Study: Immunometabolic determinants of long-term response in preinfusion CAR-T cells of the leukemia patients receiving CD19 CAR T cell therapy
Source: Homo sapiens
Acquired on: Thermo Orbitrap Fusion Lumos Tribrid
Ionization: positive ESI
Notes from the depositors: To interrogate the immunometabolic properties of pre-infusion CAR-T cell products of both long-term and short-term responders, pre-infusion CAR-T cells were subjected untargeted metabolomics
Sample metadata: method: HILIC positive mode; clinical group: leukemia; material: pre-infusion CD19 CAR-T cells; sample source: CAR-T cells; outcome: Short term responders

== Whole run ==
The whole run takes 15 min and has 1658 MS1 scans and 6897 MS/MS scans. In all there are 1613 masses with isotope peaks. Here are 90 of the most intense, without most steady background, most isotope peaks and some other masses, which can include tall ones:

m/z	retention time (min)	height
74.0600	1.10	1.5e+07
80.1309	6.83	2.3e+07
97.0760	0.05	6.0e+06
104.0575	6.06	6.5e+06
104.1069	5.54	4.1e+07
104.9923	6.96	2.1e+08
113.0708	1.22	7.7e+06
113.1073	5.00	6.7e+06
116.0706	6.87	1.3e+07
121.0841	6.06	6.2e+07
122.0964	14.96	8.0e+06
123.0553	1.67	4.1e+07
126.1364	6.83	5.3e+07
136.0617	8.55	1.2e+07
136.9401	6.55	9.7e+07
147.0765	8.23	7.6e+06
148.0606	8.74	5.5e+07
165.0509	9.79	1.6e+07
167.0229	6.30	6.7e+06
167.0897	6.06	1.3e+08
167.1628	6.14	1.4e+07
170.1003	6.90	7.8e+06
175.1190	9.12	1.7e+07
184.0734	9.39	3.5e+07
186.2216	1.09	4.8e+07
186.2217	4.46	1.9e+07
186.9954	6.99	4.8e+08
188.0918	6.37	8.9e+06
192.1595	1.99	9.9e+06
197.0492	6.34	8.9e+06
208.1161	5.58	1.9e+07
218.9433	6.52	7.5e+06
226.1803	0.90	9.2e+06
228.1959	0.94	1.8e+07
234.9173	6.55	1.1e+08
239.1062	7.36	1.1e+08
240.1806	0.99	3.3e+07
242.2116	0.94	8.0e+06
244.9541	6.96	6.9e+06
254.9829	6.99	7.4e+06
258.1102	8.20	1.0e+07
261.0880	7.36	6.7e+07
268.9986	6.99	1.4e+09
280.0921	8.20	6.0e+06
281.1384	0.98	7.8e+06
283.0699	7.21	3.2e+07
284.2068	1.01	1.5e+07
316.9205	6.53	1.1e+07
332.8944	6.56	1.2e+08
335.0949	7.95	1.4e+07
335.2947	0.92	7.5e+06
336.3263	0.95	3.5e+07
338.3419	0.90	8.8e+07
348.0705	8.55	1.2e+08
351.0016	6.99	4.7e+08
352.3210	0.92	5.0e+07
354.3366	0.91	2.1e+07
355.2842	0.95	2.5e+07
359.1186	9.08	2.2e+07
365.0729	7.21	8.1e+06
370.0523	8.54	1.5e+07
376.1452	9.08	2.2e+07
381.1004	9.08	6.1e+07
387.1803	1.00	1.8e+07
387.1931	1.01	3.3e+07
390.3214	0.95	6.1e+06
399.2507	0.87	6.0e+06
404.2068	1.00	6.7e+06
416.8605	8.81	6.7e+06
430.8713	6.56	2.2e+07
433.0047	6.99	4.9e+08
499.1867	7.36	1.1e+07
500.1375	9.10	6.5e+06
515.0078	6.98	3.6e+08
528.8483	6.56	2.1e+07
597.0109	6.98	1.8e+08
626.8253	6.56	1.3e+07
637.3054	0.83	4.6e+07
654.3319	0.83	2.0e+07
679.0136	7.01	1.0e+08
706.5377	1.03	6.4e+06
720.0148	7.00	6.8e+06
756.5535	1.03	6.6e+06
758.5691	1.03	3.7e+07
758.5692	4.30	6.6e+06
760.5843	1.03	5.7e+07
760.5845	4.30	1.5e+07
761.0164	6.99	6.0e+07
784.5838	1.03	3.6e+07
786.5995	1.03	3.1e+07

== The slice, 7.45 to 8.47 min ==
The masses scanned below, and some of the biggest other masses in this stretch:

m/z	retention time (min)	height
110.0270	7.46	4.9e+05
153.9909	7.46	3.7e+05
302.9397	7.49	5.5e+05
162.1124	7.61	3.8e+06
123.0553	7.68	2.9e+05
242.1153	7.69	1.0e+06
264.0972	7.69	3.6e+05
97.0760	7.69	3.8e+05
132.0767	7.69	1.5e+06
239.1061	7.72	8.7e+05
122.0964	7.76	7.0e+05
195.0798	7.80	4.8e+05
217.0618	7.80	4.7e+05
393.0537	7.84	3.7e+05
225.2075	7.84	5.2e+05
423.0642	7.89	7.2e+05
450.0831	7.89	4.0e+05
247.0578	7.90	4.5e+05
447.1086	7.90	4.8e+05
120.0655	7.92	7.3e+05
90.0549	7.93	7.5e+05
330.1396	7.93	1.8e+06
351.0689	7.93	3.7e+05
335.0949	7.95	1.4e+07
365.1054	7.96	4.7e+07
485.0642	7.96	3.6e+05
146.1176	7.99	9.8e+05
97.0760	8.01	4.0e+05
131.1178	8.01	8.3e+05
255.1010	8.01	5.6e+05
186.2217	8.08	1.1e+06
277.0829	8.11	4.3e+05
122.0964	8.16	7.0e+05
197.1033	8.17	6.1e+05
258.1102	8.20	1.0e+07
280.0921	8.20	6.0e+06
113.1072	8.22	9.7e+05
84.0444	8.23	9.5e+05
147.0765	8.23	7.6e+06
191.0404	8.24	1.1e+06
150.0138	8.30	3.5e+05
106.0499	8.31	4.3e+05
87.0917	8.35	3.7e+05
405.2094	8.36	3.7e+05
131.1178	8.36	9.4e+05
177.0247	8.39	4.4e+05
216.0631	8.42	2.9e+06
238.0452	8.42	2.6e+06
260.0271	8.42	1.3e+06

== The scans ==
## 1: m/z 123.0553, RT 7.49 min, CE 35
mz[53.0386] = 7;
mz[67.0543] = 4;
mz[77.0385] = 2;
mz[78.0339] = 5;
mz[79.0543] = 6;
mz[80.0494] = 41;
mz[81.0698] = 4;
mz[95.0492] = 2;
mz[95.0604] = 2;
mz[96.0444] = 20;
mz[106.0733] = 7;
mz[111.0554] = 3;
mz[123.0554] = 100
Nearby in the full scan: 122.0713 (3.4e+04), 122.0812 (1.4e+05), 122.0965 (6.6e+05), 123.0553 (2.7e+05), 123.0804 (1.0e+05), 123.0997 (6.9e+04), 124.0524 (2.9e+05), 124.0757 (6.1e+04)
[M+H]+ of C6H6N2O; probably Nicotinamide, NC(=O)c1cccnc1 or a near isomer. Likely class: Pyridines and derivatives.
Chance of each structure for C6H6N2O [M+H]+:
  Nicotinamide, NC(=O)c1cccnc1 (47%)
  other (53%)
Peak formulas, by exact mass:
  53.0386 = C4H5+ (loss of C2H2N2O)
  67.0543 = C5H7+ (loss of CN2O)
  78.0339 = C5H4N+ (loss of CH3NO)
  80.0494 = C5H6N+ (loss of HNCO)
  95.0604 = C5H7N2+ (loss of CO)
  96.0444 = C5H6NO+ (loss of HCN)
  123.0554 = precursor

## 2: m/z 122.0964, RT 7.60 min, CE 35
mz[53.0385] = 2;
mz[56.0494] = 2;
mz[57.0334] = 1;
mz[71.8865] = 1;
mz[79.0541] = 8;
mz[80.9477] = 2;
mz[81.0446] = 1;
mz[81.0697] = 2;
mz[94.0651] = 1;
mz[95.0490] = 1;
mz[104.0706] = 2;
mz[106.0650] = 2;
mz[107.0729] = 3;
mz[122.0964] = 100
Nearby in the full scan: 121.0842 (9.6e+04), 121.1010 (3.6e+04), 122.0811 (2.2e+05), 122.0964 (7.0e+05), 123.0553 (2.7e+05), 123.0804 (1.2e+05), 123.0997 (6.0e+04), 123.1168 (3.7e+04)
Ion C8H12N+, likely [M+H]+ of C8H11N; structure open.
Chance of each structure for C8H11N [M+H]+:
  2,4,6-Trimethylpyridine, Cc1cc(C)nc(C)c1 (41%)
  2,3,6-trimethylpyridine, Cc1ccc(C)c(C)n1 (6%)
  other (53%)
Peak formulas, by exact mass:
  53.0385 = C4H5+ (loss of C4H7N)
  56.0494 = C3H6N+ (loss of C5H6)
  79.0541 = C6H7+ (loss of C2H5N)
  81.0697 = C6H9+ (loss of C2H3N)
  94.0651 = C6H8N+ (loss of C2H4)
  106.0650 = C7H8N+ (loss of CH4)
  107.0729 = C7H9N+•
  122.0964 = precursor

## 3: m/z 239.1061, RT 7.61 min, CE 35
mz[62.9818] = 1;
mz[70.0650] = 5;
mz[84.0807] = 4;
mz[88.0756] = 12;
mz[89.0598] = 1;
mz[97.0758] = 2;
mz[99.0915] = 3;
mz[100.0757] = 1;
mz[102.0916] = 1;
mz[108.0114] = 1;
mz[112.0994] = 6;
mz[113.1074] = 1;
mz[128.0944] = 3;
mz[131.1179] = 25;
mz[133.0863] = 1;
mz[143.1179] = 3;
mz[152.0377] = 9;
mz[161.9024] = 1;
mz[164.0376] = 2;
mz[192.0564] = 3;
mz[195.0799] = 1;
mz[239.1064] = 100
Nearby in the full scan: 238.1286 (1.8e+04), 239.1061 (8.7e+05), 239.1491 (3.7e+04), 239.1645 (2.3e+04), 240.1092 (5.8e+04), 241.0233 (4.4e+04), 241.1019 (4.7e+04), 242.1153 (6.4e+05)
[M+H]+, C8H18N2O4S, O=S(=O)(O)CCN1CCN(CCO)CC1, 4-(2-Hydroxyethyl)-1-piperazineethanesulfonic acid [level 2].
Peak formulas, by exact mass:
  70.0650 = C4H8N+ (loss of C4H11NO4S)
  84.0807 = C5H10N+ (loss of C3H9NO4S)
  88.0756 = C4H10NO+ (loss of C4H9NO3S)
  97.0758 = C5H9N2+
  99.0915 = C5H11N2+ (loss of C3H8O4S)
  100.0757 = C5H10NO+ (loss of C3H9NO3S)
  131.1179 = C6H15N2O+ (loss of C2H4O3S)
  143.1179 = C7H15N2O+ (loss of CH4O3S)
  152.0377 = C4H10NO3S+ (loss of C4H9NO)
  164.0376 = C5H10NO3S+ (loss of C3H9NO)
  195.0799 = C6H15N2O3S+ (loss of C2H4O)
  239.1064 = precursor

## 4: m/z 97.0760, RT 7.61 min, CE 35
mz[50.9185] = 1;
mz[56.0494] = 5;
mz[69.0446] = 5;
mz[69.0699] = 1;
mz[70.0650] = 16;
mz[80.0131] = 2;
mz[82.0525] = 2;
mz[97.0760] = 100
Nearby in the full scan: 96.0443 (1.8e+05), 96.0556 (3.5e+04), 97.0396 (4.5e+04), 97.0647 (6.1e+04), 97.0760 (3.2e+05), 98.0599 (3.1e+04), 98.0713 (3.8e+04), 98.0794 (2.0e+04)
Composition C5H9N2+; not identified further.
Peak formulas, by exact mass:
  56.0494 = C3H6N+ (loss of C2H3N)
  69.0446 = C3H5N2+ (loss of C2H4)
  70.0650 = C4H8N+ (loss of HCN)
  97.0760 = precursor

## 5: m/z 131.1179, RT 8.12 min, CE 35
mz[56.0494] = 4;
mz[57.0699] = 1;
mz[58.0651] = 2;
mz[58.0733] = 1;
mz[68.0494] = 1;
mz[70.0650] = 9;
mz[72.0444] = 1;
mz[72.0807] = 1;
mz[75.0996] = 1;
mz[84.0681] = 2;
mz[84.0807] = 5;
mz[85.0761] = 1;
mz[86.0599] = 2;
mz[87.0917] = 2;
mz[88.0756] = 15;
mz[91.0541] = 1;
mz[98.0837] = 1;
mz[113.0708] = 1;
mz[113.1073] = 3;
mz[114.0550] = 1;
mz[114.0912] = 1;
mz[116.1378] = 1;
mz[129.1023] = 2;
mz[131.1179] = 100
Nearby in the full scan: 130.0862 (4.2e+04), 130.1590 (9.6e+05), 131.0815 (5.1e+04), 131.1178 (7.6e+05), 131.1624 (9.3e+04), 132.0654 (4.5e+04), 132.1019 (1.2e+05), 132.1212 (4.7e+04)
C6H14N2O, [M+H]+: 1-Piperazineethanol or an isomer (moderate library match). OCCN1CCNCC1.
Peak formulas, by exact mass:
  56.0494 = C3H6N+ (loss of C3H9NO)
  58.0651 = C3H8N+ (loss of C3H7NO)
  70.0650 = C4H8N+ (loss of C2H7NO)
  84.0807 = C5H10N+ (loss of CH5NO)
  88.0756 = C4H10NO+ (loss of C2H5N)
  113.1073 = C6H13N2+ (loss of H2O)
  131.1179 = precursor

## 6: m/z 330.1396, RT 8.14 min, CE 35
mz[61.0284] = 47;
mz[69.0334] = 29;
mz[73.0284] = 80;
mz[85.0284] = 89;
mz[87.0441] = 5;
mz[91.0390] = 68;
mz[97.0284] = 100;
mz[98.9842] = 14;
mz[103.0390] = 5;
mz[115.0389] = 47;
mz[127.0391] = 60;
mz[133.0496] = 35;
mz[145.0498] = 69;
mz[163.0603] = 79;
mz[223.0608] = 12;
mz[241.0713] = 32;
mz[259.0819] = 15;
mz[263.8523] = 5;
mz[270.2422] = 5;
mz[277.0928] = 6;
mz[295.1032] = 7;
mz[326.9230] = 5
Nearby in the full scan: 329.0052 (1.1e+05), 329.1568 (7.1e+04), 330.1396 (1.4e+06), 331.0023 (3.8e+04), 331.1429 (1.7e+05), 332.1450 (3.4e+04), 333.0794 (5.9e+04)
Composition C11H24NO10+; not identified further.
Peak formulas, by exact mass:
  61.0284 = C2H5O2+
  69.0334 = C4H5O+
  73.0284 = C3H5O2+
  85.0284 = C4H5O2+
  87.0441 = C4H7O2+
  91.0390 = C3H7O3+
  97.0284 = C5H5O2+
  103.0390 = C4H7O3+
  115.0389 = C5H7O3+
  127.0391 = C6H7O3+
  133.0496 = C5H9O4+ (loss of C6H15NO6)
  145.0498 = C6H9O4+
  163.0603 = C6H11O5+ (loss of C5H13NO5)
  241.0713 = C11H13O6+
  259.0819 = C11H15O7+
  295.1032 = C11H19O9+ (loss of H2O + NH3)

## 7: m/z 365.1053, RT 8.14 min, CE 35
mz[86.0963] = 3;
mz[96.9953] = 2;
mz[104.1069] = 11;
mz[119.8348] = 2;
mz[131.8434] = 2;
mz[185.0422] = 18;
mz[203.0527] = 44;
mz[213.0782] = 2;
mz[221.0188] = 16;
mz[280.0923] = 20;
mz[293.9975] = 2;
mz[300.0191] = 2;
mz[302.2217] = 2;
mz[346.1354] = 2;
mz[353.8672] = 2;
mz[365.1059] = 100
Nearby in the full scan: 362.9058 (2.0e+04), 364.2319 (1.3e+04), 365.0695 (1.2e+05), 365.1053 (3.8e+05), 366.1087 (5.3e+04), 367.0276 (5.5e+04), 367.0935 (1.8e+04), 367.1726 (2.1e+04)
Composition C12H22NaO11+; not identified further.
Peak formulas, by exact mass:
  185.0422 = C6H10NaO5+ (loss of C6H12O6)
  203.0527 = C6H12NaO6+ (loss of C6H10O5)
  365.1059 = precursor

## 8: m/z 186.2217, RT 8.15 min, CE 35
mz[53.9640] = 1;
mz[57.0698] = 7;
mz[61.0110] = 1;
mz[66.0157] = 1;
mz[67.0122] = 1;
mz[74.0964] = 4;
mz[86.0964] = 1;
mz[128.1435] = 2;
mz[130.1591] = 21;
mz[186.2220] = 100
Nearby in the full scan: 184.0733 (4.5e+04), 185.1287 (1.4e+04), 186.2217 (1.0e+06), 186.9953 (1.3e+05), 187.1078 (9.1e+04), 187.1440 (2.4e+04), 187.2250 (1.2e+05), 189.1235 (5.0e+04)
Composition C12H28N+; not identified further.
Peak formulas, by exact mass:
  57.0698 = C4H9+ (loss of C8H19N)
  74.0964 = C4H12N+ (loss of C8H16)
  128.1435 = C8H18N+ (loss of C4H10)
  130.1591 = C8H20N+ (loss of C4H8)
  186.2220 = precursor

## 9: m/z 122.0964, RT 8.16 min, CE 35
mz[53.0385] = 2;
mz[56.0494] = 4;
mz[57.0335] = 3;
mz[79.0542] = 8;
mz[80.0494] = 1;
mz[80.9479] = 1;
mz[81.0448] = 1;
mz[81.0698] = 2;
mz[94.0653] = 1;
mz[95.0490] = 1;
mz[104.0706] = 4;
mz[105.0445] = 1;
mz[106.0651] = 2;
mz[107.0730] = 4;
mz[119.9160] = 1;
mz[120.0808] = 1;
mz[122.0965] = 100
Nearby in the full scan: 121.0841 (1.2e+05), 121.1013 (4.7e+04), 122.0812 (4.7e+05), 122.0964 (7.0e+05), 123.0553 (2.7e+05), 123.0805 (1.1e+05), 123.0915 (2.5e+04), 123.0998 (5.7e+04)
Ion C8H12N+, likely [M+H]+ of C8H11N; structure open. Likely class: Pyridines and derivatives.
Chance of each structure for C8H11N [M+H]+:
  2,4,6-Trimethylpyridine, Cc1cc(C)nc(C)c1 (40%)
  2,3,6-trimethylpyridine, Cc1ccc(C)c(C)n1 (6%)
  other (54%)
Peak formulas, by exact mass:
  53.0385 = C4H5+ (loss of C4H7N)
  56.0494 = C3H6N+ (loss of C5H6)
  79.0542 = C6H7+ (loss of C2H5N)
  80.0494 = C5H6N+ (loss of C3H6)
  81.0698 = C6H9+ (loss of C2H3N)
  94.0653 = C6H8N+ (loss of C2H4)
  106.0651 = C7H8N+ (loss of CH4)
  107.0730 = C7H9N+•
  122.0965 = precursor

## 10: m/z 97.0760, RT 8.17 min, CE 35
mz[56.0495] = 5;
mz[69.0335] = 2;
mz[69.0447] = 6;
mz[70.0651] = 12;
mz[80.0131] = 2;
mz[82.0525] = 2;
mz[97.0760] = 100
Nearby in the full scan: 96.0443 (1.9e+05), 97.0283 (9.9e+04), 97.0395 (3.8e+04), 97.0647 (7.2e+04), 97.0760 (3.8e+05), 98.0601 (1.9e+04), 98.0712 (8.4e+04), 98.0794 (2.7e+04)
Composition C5H9N2+; not identified further.
Peak formulas, by exact mass:
  56.0495 = C3H6N+ (loss of C2H3N)
  69.0447 = C3H5N2+ (loss of C2H4)
  70.0651 = C4H8N+ (loss of HCN)
  97.0760 = precursor

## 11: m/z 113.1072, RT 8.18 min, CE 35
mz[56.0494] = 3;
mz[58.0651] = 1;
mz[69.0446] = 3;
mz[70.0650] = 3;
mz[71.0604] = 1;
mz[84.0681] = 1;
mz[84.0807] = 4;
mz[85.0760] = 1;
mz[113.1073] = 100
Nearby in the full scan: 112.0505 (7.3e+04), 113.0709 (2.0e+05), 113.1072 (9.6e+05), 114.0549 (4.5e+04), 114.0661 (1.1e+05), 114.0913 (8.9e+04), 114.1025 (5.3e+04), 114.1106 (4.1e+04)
Formula C6H12N2, ion [M+H]+. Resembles 1,4-Diazabicyclo[2.2.2]octane (N12CCN(CC1)CC2) but not peak for peak; possibly an isomer.
Peak formulas, by exact mass:
  56.0494 = C3H6N+ (loss of C3H7N)
  58.0651 = C3H8N+ (loss of C3H5N)
  70.0650 = C4H8N+ (loss of C2H5N)
  84.0807 = C5H10N+ (loss of CH3N)
  113.1073 = precursor

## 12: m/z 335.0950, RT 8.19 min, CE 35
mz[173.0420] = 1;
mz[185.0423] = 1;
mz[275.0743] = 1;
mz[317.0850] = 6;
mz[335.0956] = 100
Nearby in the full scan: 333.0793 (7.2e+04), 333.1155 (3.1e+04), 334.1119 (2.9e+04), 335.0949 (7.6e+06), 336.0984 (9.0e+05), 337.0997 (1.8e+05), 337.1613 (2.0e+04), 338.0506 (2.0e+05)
Elutes with scan 6, and together they fit one molecule, C11H20O10, as [M+NH4]+ there and [M+Na]+ here. So this ion is probably C11H20NaO10+.
Chance of each structure for C11H20O10 [M+Na]+:
  Gaxilose, O=CC(O)C(O)C(CO)OC1OC(CO)C(O)C(O)C1O (26%)
  Galactose-beta-1,4-xylose, OCC1OC(OC2COC(O)C(O)C2O)C(O)C(O)C1O (10%)
  O=CC(O)C(O)C(O)COC1OC(CO)C(O)C(O)C1O (6%)
  2-O-b-Galactopyranosyl-xylose, OCC1OC(OC2C(O)OCC(O)C2O)C(O)C(O)C1O (5%)
  beta-Gal-(1->3)-Ara, OCC1OC(OC2C(O)COC(O)C2O)C(O)C(O)C1O (5%)
  other (48%)
Peak formulas, by exact mass:
  173.0420 = C5H10NaO5+ (loss of C6H10O5)
  185.0423 = C6H10NaO5+ (loss of C5H10O5)
  275.0743 = C9H16NaO8+ (loss of C2H4O2)
  317.0850 = C11H18NaO9+ (loss of H2O)
  335.0956 = precursor

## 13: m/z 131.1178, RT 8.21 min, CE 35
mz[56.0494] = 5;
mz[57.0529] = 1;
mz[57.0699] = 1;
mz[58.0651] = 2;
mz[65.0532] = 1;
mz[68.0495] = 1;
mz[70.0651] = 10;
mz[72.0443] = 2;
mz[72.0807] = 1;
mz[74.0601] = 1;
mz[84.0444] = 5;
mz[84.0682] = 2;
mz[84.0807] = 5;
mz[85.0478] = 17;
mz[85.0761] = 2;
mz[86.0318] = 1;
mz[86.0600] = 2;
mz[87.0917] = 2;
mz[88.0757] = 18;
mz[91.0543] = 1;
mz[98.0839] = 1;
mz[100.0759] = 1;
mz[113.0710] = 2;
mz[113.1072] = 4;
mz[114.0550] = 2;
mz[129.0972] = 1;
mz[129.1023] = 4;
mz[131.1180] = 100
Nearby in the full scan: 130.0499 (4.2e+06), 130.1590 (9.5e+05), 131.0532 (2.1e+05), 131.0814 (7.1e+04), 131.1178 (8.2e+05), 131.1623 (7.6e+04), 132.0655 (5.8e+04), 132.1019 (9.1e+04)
Composition C6H15N2O+; not identified further. Likely class: Diazinanes. Possibly formed in the source.
Peak formulas, by exact mass:
  56.0494 = C3H6N+ (loss of C3H9NO)
  57.0699 = C4H9+ (loss of C2H6N2O)
  58.0651 = C3H8N+ (loss of C3H7NO)
  68.0495 = C4H6N+
  70.0651 = C4H8N+ (loss of C2H7NO)
  72.0443 = C3H6NO+ (loss of C3H9N)
  72.0807 = C4H10N+ (loss of C2H5NO)
  74.0601 = C3H8NO+ (loss of C3H7N)
  84.0807 = C5H10N+ (loss of CH5NO)
  85.0761 = C4H9N2+ (loss of C2H6O)
  86.0600 = C4H8NO+ (loss of C2H7N)
  87.0917 = C4H11N2+ (loss of C2H4O)
  88.0757 = C4H10NO+ (loss of C2H5N)
  100.0759 = C5H10NO+ (loss of CH5N)
  113.1072 = C6H13N2+ (loss of H2O)
  131.1180 = precursor

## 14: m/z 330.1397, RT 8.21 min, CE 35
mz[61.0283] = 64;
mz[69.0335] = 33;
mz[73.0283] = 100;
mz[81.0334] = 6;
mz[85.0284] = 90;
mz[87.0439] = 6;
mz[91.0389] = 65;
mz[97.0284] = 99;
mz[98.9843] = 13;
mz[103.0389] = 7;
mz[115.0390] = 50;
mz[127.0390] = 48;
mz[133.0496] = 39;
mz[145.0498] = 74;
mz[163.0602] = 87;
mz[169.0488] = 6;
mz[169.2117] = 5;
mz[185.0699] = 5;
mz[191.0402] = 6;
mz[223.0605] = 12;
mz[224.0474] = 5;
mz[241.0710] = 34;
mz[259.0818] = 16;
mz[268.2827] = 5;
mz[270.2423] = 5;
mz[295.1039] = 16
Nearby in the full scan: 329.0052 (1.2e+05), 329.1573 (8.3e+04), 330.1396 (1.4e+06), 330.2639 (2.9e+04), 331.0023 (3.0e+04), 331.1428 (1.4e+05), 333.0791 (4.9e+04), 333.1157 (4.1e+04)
Comes out with scan 12, and the two masses fit one molecule, C11H20O10, as [M+Na]+ there and [M+NH4]+ here. That would make the ion C11H24NO10+.
Peak formulas, by exact mass:
  61.0283 = C2H5O2+
  69.0335 = C4H5O+
  73.0283 = C3H5O2+
  81.0334 = C5H5O+
  85.0284 = C4H5O2+
  87.0439 = C4H7O2+
  91.0389 = C3H7O3+
  97.0284 = C5H5O2+
  103.0389 = C4H7O3+
  115.0390 = C5H7O3+
  127.0390 = C6H7O3+
  133.0496 = C5H9O4+ (loss of C6H15NO6)
  145.0498 = C6H9O4+
  163.0602 = C6H11O5+ (loss of C5H13NO5)
  169.0488 = C8H9O4+
  241.0710 = C11H13O6+
  259.0818 = C11H15O7+

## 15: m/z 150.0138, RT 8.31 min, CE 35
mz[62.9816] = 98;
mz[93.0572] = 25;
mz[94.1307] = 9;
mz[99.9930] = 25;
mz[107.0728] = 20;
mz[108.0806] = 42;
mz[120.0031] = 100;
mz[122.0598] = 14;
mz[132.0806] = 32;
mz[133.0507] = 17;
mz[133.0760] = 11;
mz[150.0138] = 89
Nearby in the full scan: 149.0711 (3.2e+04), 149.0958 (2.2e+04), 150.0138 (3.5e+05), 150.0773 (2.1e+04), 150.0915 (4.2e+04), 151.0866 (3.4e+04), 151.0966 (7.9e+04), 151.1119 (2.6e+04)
Mass differences fit CH2O to 120.0031.

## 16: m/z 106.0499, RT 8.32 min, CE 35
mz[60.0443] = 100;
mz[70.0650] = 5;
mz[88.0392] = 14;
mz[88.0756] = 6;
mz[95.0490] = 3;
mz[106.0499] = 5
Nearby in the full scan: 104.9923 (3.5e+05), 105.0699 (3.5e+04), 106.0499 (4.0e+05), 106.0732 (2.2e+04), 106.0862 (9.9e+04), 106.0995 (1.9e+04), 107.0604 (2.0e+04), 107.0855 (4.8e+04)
[M+H]+ of C3H7NO3, probably SERINE, NC(CO)C(=O)O.
Chance of each structure for C3H7NO3 [M+H]+:
  SERINE, NC(CO)C(=O)O (83%)
  other (17%)
Peak formulas, by exact mass:
  60.0443 = C2H6NO+ (loss of CH2O2)
  88.0392 = C3H6NO2+ (loss of H2O)
  106.0499 = precursor

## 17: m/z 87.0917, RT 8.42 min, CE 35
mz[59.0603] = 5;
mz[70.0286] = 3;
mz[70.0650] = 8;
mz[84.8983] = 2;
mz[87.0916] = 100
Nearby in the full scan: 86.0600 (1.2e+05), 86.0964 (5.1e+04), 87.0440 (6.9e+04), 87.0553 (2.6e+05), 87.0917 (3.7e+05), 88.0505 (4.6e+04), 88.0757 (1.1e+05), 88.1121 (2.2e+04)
Ion C4H11N2+, likely [M+H]+ of C4H10N2; structure open.
Chance of each structure for C4H10N2 [M+H]+:
  Piperazine, C1CNCCN1 (30%)
  other (70%)
Peak formulas, by exact mass:
  59.0603 = C2H7N2+ (loss of C2H4)
  70.0650 = C4H8N+ (loss of NH3)
  87.0916 = precursor

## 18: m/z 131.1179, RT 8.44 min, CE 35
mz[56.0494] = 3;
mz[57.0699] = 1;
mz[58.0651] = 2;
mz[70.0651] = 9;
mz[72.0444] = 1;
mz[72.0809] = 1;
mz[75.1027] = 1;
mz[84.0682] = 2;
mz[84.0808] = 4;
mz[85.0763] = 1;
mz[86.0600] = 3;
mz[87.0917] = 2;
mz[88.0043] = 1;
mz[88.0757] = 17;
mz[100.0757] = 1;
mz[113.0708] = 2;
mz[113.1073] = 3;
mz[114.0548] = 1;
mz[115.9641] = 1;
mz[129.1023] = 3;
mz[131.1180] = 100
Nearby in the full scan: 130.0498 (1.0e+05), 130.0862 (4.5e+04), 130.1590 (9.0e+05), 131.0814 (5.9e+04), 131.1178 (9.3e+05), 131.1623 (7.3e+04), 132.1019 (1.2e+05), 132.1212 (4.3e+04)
Tentative: 1-Piperazineethanol (C6H14N2O, [M+H]+), OCCN1CCNCC1, or a close isomer.
Peak formulas, by exact mass:
  56.0494 = C3H6N+ (loss of C3H9NO)
  58.0651 = C3H8N+ (loss of C3H7NO)
  70.0651 = C4H8N+ (loss of C2H7NO)
  84.0808 = C5H10N+ (loss of CH5NO)
  88.0757 = C4H10NO+ (loss of C2H5N)
  113.1073 = C6H13N2+ (loss of H2O)
  131.1180 = precursor

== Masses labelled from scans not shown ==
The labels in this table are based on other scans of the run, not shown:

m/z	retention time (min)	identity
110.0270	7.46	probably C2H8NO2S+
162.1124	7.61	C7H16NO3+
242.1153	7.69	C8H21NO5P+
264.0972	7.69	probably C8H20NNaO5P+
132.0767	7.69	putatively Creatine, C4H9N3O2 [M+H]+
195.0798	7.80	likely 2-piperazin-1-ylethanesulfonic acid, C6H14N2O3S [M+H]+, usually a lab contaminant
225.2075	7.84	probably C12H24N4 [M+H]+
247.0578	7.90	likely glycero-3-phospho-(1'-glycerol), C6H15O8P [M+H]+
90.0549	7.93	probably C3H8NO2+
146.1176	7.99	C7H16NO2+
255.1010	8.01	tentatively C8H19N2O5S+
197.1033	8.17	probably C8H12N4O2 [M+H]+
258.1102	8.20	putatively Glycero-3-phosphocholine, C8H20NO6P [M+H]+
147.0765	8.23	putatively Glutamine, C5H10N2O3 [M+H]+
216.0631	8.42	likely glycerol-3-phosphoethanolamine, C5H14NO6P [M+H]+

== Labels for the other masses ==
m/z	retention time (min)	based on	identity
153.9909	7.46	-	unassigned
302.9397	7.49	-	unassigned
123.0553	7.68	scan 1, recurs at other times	likely Nicotinamide or an isomer, C6H6N2O [M+H]+ (perhaps background, or a peak's tail)
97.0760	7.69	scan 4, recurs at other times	C5H9N2+ (perhaps background, or a peak's tail)
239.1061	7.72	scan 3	putatively 4-(2-Hydroxyethyl)-1-piperazineethanesulfonic acid, C8H18N2O4S [M+H]+, usually a lab contaminant
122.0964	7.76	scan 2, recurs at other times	probably C8H11N [M+H]+ (perhaps background, or a peak's tail)
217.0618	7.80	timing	probably [M+Na]+ of the molecule that gives 195.0798 (likely 2-piperazin-1-ylethanesulfonic acid), usually a lab contaminant
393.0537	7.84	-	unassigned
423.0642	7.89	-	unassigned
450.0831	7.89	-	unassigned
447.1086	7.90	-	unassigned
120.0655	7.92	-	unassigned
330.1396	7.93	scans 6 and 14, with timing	probably [M+NH4]+ of the molecule that gives 335.0949 (C11H20O10)
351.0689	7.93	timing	probably [M+K]+ of the molecule that gives 335.0949 (C11H20O10)
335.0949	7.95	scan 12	probably C11H20O10 [M+Na]+
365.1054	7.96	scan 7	C12H22NaO11+
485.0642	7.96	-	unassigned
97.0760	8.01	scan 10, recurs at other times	C5H9N2+ (perhaps background, or a peak's tail)
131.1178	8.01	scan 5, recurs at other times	tentatively 1-Piperazineethanol or an isomer, C6H14N2O [M+H]+, usually a lab contaminant (perhaps background, or a peak's tail)
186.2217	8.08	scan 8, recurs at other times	C12H28N+ (perhaps background, or a peak's tail)
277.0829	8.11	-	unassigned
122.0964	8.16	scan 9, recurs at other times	probably C8H11N [M+H]+ (perhaps background, or a peak's tail)
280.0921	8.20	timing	probably [M+Na]+ of the molecule that gives 258.1102 (putatively Glycero-3-phosphocholine)
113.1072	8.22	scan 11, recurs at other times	tentatively 1,4-Diazabicyclo[2.2.2]octane or an isomer, C6H12N2 [M+H]+, usually a lab contaminant (perhaps background, or a peak's tail)
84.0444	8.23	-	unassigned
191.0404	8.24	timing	probably [M+2Na-H]+ of the molecule that gives 147.0765 (putatively Glutamine)
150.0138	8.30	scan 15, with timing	probably [M+2Na-H]+ of the molecule that gives 106.0499 (likely SERINE)
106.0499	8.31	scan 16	likely SERINE, C3H7NO3 [M+H]+
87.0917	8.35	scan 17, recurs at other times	probably C4H10N2 [M+H]+ (perhaps background, or a peak's tail)
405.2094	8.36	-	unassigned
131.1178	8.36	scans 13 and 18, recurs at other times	tentatively 1-Piperazineethanol or an isomer, C6H14N2O [M+H]+, usually a lab contaminant (perhaps background, or a peak's tail)
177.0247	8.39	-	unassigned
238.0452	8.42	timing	probably [M+Na]+ of the molecule that gives 216.0631 (likely glycerol-3-phosphoethanolamine)
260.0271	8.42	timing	probably [M+2Na-H]+ of the molecule that gives 216.0631 (likely glycerol-3-phosphoethanolamine)

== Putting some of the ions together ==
- At 7.80 min, 2 masses probably come from one molecule, likely 2-piperazin-1-ylethanesulfonic acid (C6H14N2O3S), usually a lab contaminant: 195.0798 [M+H]+ and 217.0618 [M+Na]+.
- At 7.95 min, 3 masses probably come from one molecule, C11H20O10: 335.0949 [M+Na]+, 330.1396 [M+NH4]+ and 351.0689 [M+K]+.
- At 8.20 min, 2 masses probably come from one molecule, putatively Glycero-3-phosphocholine (C8H20NO6P): 258.1102 [M+H]+ and 280.0921 [M+Na]+.
- At 8.23 min, 2 masses probably come from one molecule, putatively Glutamine (C5H10N2O3): 147.0765 [M+H]+ and 191.0404 [M+2Na-H]+.
- At 8.31 min, 2 masses probably come from one molecule, likely SERINE (C3H7NO3): 106.0499 [M+H]+ and 150.0138 [M+2Na-H]+.
- At 8.42 min, 3 masses probably come from one molecule, likely glycerol-3-phosphoethanolamine (C5H14NO6P): 216.0631 [M+H]+, 238.0452 [M+Na]+ and 260.0271 [M+2Na-H]+.